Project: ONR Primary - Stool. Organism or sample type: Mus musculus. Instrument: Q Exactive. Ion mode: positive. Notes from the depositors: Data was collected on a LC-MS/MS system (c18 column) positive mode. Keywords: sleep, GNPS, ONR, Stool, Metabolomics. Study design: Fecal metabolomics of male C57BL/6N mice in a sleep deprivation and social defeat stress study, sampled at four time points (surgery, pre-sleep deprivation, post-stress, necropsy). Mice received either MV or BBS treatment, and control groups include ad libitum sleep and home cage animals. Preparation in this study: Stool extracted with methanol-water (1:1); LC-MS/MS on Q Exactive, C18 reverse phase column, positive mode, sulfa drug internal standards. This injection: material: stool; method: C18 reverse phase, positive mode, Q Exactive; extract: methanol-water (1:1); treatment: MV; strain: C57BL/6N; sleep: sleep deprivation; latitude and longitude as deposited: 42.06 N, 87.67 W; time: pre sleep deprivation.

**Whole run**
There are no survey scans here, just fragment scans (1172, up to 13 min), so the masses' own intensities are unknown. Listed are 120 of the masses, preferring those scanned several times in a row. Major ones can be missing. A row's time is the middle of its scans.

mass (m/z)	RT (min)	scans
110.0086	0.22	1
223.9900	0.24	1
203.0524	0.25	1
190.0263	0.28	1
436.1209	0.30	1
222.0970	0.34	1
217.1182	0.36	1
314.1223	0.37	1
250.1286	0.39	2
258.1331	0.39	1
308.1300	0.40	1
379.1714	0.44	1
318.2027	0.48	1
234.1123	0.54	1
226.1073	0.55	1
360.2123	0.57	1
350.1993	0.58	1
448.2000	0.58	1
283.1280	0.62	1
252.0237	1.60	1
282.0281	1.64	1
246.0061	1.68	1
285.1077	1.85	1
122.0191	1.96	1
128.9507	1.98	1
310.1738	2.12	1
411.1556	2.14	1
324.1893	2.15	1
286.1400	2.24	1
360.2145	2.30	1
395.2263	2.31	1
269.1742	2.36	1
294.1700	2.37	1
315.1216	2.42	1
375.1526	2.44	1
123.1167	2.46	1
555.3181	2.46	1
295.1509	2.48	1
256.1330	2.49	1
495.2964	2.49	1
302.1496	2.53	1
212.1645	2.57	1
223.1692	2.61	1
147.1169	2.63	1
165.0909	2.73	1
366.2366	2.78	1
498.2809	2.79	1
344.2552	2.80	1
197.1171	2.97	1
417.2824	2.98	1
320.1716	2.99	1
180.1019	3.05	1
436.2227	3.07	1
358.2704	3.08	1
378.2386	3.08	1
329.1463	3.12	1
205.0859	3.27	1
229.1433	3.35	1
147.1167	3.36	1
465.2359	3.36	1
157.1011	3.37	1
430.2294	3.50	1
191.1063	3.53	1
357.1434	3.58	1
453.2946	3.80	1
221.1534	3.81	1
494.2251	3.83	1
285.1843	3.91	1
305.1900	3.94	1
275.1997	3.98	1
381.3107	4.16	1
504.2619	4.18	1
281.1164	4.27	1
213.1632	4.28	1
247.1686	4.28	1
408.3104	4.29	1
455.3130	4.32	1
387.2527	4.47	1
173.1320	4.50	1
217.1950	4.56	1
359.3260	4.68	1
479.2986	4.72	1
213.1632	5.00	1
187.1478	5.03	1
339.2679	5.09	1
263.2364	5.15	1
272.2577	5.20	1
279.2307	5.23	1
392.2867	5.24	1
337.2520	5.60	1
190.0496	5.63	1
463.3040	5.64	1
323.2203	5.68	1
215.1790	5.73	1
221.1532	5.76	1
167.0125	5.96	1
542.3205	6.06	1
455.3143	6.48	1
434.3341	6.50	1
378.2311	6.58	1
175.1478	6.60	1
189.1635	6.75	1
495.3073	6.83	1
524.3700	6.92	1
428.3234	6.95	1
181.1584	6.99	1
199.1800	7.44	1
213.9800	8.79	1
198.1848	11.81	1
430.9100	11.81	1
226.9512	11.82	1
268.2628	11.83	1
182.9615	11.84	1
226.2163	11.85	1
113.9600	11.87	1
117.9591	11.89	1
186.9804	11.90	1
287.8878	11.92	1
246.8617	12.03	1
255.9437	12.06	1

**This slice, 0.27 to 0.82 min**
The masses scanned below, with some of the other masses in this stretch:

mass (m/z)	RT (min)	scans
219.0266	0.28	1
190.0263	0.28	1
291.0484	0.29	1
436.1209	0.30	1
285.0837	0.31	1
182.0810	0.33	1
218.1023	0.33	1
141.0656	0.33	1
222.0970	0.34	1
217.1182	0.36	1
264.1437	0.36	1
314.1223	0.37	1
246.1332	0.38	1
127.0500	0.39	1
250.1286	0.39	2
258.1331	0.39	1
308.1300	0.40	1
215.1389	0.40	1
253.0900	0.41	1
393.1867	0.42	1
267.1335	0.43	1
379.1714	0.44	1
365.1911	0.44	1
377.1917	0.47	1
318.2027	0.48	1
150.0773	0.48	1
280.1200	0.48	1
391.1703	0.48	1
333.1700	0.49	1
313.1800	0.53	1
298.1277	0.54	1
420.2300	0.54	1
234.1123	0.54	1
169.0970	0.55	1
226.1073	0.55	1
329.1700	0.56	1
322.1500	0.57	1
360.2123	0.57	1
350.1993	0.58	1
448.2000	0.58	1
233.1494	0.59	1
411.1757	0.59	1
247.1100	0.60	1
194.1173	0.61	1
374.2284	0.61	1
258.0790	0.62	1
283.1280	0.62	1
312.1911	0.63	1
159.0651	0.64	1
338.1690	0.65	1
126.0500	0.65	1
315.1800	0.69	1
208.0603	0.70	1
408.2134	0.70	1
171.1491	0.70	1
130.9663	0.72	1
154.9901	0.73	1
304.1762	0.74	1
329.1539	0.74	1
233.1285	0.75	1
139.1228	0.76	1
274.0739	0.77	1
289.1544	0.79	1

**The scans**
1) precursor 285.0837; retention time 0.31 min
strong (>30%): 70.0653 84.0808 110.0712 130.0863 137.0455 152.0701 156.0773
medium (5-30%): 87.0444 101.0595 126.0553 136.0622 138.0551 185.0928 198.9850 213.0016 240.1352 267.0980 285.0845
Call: By mass alone: 137.0455 C5H5N4O+, 130.0863 C6H12NO2+, 110.0712 C5H8N3+, 84.0808 C5H10N+, 70.0653 C4H8N+. Often a marker: 110.0712 (histidine immonium), 84.0808 (lysine or pipecolate immonium), 70.0653 (proline immonium); isomers are possible.

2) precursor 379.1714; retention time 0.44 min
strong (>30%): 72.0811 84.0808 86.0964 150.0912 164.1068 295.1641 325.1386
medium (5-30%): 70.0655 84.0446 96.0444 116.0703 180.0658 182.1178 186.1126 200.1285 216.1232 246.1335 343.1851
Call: Ion formula probably C15H27N2O9+.

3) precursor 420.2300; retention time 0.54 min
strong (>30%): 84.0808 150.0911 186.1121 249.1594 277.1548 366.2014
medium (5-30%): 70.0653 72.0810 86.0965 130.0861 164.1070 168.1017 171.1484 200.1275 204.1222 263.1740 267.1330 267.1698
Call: By mass alone: 150.0911 C9H12NO+, 86.0965 C5H12N+, 84.0808 C5H10N+, 72.0810 C4H10N+, 70.0653 C4H8N+. Often a marker: 86.0965 (leucine or isoleucine immonium), 84.0808 (lysine or pipecolate immonium); isomers are possible. Formula candidates: C22H34N3O3S+ 0.17.

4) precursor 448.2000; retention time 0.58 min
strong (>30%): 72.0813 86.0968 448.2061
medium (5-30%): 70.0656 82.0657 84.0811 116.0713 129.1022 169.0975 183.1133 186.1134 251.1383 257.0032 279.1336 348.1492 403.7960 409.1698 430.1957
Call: By mass alone: 129.1022 C6H13N2O+, 86.0968 C5H12N+, 84.0811 C5H10N+, 72.0813 C4H10N+, 70.0656 C4H8N+. Often a marker: 86.0968 (leucine or isoleucine immonium), 84.0811 (lysine or pipecolate immonium), 70.0656 (proline immonium); isomers are possible.

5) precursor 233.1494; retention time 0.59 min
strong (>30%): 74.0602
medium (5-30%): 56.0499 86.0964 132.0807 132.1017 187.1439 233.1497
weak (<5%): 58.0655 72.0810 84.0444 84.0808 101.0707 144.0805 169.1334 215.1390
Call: Mass differences fit CH2O2 to 187.1439. Likely formula C10H20N2O4 ([M+H]+, ion C10H21N2O4+).

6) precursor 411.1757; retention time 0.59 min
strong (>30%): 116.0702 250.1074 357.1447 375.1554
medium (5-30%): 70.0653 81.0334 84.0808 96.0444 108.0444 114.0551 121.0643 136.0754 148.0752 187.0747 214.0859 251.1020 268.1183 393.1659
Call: Mass differences fit H2O to 393.1659, 2 H2O to 375.1554, 3 H2O to 357.1447. Ion formula probably C19H27N2O8+.
Candidates for C19H26N2O8 [M+H]+, with the chance of each: O=C(O)C1CCCN1C(=O)C(Cc1ccc(O)cc1)NCC1(O)OCC(O)C1O (in silico): 15%; not listed: 85%

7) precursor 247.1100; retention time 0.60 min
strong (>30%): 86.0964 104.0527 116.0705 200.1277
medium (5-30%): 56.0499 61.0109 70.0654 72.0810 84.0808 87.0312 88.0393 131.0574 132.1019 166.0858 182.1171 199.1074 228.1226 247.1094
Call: [M+H]+ of C10H18N2O3S; probably Methionylproline, CSCCC(N)C(=O)N1CCCC1C(=O)O or a near isomer. Likely class: Carboxylic acids and derivatives.

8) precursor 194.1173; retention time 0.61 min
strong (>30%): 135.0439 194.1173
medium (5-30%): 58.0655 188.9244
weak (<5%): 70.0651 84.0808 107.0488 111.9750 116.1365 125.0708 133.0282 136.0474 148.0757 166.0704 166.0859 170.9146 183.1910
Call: Mass differences fit C3H9N to 135.0439. Tentatively (4-carboxyphenyl)methyl-trimethylazanium, C[N+](C)(C)Cc1ccc(C(=O)O)cc1 or a related isomer (C11H16NO2, [M]+).
Candidates for C11H16NO2 [M]+, with the chance of each: (4-carboxyphenyl)methyl-trimethylazanium, C[N+](C)(C)Cc1ccc(C(=O)O)cc1: 48%; (3-carboxyphenyl)methyl-trimethylazanium, C[N+](C)(C)Cc1cccc(C(=O)O)c1: 6%; not listed: 46%

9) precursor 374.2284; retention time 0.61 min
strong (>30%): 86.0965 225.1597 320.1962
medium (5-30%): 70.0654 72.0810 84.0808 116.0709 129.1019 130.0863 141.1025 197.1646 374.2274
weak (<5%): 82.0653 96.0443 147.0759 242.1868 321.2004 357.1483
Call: Mass differences fit 3 H2O to 320.1962. By mass alone: 141.1025 C7H13N2O+, 129.1019 C6H13N2O+, 86.0965 C5H12N+, 84.0808 C5H10N+, 70.0654 C4H8N+. Often a marker: 86.0965 (leucine or isoleucine immonium), 84.0808 (lysine or pipecolate immonium), 70.0654 (proline immonium); isomers are possible. Formula candidates: C17H32N3O6+ 0.21.

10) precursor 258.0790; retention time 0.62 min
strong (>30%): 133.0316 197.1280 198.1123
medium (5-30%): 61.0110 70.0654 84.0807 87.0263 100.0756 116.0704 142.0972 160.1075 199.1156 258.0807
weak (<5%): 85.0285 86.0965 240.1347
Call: Ion formula probably C11H16NO4S+. The call may need more than this one scan.

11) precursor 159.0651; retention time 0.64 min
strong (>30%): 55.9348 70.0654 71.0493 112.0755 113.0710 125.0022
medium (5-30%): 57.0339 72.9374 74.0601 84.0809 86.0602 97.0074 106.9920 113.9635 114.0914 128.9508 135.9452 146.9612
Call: By mass alone: 113.0710 C5H9N2O+, 86.0602 C4H8NO+, 71.0493 C4H7O+, 57.0339 C3H5O+.

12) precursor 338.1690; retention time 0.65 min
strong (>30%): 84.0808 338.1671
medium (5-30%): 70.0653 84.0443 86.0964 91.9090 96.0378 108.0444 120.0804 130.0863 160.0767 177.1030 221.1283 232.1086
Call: By mass alone: 130.0863 C6H12NO2+, 108.0444 C6H6NO+, 86.0964 C5H12N+, 84.0808 C5H10N+, 70.0653 C4H8N+. Often a marker: 86.0964 (leucine or isoleucine immonium), 84.0808 (lysine or pipecolate immonium), 70.0653 (proline immonium); isomers are possible.

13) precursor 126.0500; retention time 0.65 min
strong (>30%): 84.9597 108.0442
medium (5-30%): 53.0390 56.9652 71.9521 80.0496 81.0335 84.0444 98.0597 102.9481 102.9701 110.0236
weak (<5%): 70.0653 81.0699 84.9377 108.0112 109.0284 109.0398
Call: By mass alone: 53.0390 C4H5+.

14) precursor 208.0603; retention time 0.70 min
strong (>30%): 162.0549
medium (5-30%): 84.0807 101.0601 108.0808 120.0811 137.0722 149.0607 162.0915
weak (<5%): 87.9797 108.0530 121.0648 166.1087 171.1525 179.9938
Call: Mass differences fit CH2O2 to 162.0549. Likely formula C10H9NO4 ([M+H]+, ion C10H10NO4+).

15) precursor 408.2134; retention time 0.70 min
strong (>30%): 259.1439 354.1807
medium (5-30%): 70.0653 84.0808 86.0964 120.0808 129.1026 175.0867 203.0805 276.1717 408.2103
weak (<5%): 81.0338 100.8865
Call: By mass alone: 129.1026 C6H13N2O+, 120.0808 C8H10N+, 86.0964 C5H12N+, 84.0808 C5H10N+, 70.0653 C4H8N+. Often a marker: 84.0808 (lysine or pipecolate immonium), 70.0653 (proline immonium); isomers are possible. Formula candidates: C21H26N7O2+ 0.09.

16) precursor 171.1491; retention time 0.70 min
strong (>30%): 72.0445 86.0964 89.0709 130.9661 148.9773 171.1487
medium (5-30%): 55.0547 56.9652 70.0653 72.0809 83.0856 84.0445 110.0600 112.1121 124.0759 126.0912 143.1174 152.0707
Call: Mass differences fit C2H7N to 126.0912. Likely formula C9H18N2O ([M+H]+, ion C9H19N2O+). This scan alone may not settle the call.

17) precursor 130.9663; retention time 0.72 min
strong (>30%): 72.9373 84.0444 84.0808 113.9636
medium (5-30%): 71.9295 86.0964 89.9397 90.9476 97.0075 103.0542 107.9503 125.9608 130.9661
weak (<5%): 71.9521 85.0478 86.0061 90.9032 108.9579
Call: Likely inorganic or metal-containing ion.

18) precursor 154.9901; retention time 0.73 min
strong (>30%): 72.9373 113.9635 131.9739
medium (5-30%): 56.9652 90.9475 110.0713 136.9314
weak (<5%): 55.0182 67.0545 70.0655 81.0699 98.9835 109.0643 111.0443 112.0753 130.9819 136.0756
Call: Likely inorganic or metal-containing ion.

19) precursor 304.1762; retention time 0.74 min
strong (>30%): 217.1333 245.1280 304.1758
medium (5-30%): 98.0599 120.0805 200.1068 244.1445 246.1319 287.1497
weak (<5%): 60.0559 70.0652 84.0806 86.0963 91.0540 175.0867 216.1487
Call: Mass differences fit NH3 to 287.1497. [M+H]+ of C15H21N5O2; probably N=C(N)NCCCC1NC(=O)C(Cc2ccccc2)NC1=O or a near isomer. Likely class: Carboxylic acids and derivatives.

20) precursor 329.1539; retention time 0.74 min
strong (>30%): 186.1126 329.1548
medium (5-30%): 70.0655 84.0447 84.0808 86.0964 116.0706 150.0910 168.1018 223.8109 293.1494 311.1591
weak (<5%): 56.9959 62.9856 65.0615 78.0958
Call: By mass alone: 116.0706 C5H10NO2+, 86.0964 C5H12N+, 84.0808 C5H10N+, 84.0447 C4H6NO+, 70.0655 C4H8N+. Often a marker: 86.0964 (leucine or isoleucine immonium), 84.0808 (lysine or pipecolate immonium), 70.0655 (proline immonium); isomers are possible. Formula candidates: C11H25N2O9+ 0.23.

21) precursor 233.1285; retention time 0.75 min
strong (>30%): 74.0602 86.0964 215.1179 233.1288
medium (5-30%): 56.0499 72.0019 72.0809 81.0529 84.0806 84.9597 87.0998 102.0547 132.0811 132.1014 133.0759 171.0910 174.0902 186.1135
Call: Mass differences fit H2O to 215.1179. Ion formula probably C13H17N2O2+. This scan alone may not settle the call.

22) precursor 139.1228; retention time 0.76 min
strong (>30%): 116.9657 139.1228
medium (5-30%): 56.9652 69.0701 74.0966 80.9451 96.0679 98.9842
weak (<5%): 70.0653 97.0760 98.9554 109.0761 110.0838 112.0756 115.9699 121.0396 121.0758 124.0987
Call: Composition C8H15N2+; not identified further. Another ion of the same compound would help confirm this.

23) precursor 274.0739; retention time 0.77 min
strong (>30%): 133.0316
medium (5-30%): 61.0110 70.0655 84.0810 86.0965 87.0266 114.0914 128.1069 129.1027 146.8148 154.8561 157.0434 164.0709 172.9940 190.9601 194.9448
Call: Ion formula probably C11H16NO5S+. This scan alone may not settle the call.

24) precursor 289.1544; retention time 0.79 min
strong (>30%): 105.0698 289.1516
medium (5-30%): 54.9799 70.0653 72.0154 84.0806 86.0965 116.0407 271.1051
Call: By mass alone: 105.0698 C8H9+, 86.0965 C5H12N+, 84.0806 C5H10N+, 70.0653 C4H8N+. Often a marker: 84.0806 (lysine or pipecolate immonium); isomers are possible. Formula candidates: C16H21N2O3+ 0.74. Top candidate: [M+H]+ of C16H20N2O3.

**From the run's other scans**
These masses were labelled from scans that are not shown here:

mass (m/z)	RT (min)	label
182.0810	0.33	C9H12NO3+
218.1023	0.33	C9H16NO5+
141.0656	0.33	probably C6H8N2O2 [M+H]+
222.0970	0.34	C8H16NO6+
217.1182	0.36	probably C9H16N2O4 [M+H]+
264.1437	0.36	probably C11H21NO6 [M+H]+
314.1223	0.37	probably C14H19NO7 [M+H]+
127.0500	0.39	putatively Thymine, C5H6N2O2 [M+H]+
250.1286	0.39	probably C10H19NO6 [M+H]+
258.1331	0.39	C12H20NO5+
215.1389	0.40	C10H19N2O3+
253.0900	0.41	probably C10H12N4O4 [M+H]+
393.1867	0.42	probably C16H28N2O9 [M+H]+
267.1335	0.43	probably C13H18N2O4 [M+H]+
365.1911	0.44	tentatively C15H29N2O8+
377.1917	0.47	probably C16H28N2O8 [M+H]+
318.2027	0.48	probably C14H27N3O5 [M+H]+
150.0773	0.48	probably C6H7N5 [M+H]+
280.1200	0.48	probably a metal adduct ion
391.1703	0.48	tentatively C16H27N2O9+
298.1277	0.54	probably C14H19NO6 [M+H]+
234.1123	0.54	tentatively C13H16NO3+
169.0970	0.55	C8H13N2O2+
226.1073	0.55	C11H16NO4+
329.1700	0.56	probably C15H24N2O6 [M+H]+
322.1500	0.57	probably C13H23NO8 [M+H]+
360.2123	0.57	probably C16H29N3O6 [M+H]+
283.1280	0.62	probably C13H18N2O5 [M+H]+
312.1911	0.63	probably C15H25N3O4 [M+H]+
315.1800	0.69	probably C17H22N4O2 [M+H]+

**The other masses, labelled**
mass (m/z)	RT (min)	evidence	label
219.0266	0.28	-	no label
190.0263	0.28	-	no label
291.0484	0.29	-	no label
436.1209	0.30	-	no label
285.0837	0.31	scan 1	no label
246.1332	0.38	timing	probably [M+H-H2O]+ of the molecule that gives 264.1437 (C11H21NO6)
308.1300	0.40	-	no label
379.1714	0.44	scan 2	tentatively C15H27N2O9+
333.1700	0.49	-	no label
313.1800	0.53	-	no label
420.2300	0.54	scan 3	no label
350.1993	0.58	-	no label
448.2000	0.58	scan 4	no label
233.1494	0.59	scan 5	probably C10H20N2O4 [M+H]+
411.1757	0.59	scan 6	tentatively C19H27N2O8+
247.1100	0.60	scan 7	likely Methionylproline or an isomer, C10H18N2O3S [M+H]+
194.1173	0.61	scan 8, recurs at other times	tentatively (4-carboxyphenyl)methyl-trimethylazanium or an isomer, C11H16NO2 [M]+, usually a lab contaminant (perhaps background, or a peak's tail)
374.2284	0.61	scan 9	no label
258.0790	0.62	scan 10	tentatively C11H16NO4S+
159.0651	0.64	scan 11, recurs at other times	no label (perhaps background, or a peak's tail)
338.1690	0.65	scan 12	no label
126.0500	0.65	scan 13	no label
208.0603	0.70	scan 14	probably C10H9NO4 [M+H]+
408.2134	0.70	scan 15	no label
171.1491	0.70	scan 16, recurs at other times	probably C9H18N2O [M+H]+ (perhaps background, or a peak's tail)
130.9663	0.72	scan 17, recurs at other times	probably an inorganic or metal-containing ion (perhaps background, or a peak's tail)
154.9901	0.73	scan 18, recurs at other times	probably an inorganic or metal-containing ion (perhaps background, or a peak's tail)
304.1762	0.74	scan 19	likely N=C(N)NCCCC1NC(=O)C(Cc2ccccc2)NC1=O or an isomer, C15H21N5O2 [M+H]+
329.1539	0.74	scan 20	no label
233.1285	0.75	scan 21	tentatively C13H17N2O2+
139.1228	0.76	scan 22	probably C8H15N2+
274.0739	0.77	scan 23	tentatively C11H16NO5S+
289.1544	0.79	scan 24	no label

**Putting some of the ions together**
- At 0.36 min, 2 masses probably come from one molecule, C11H21NO6: 264.1437 [M+H]+ and 246.1332 [M+H-H2O]+.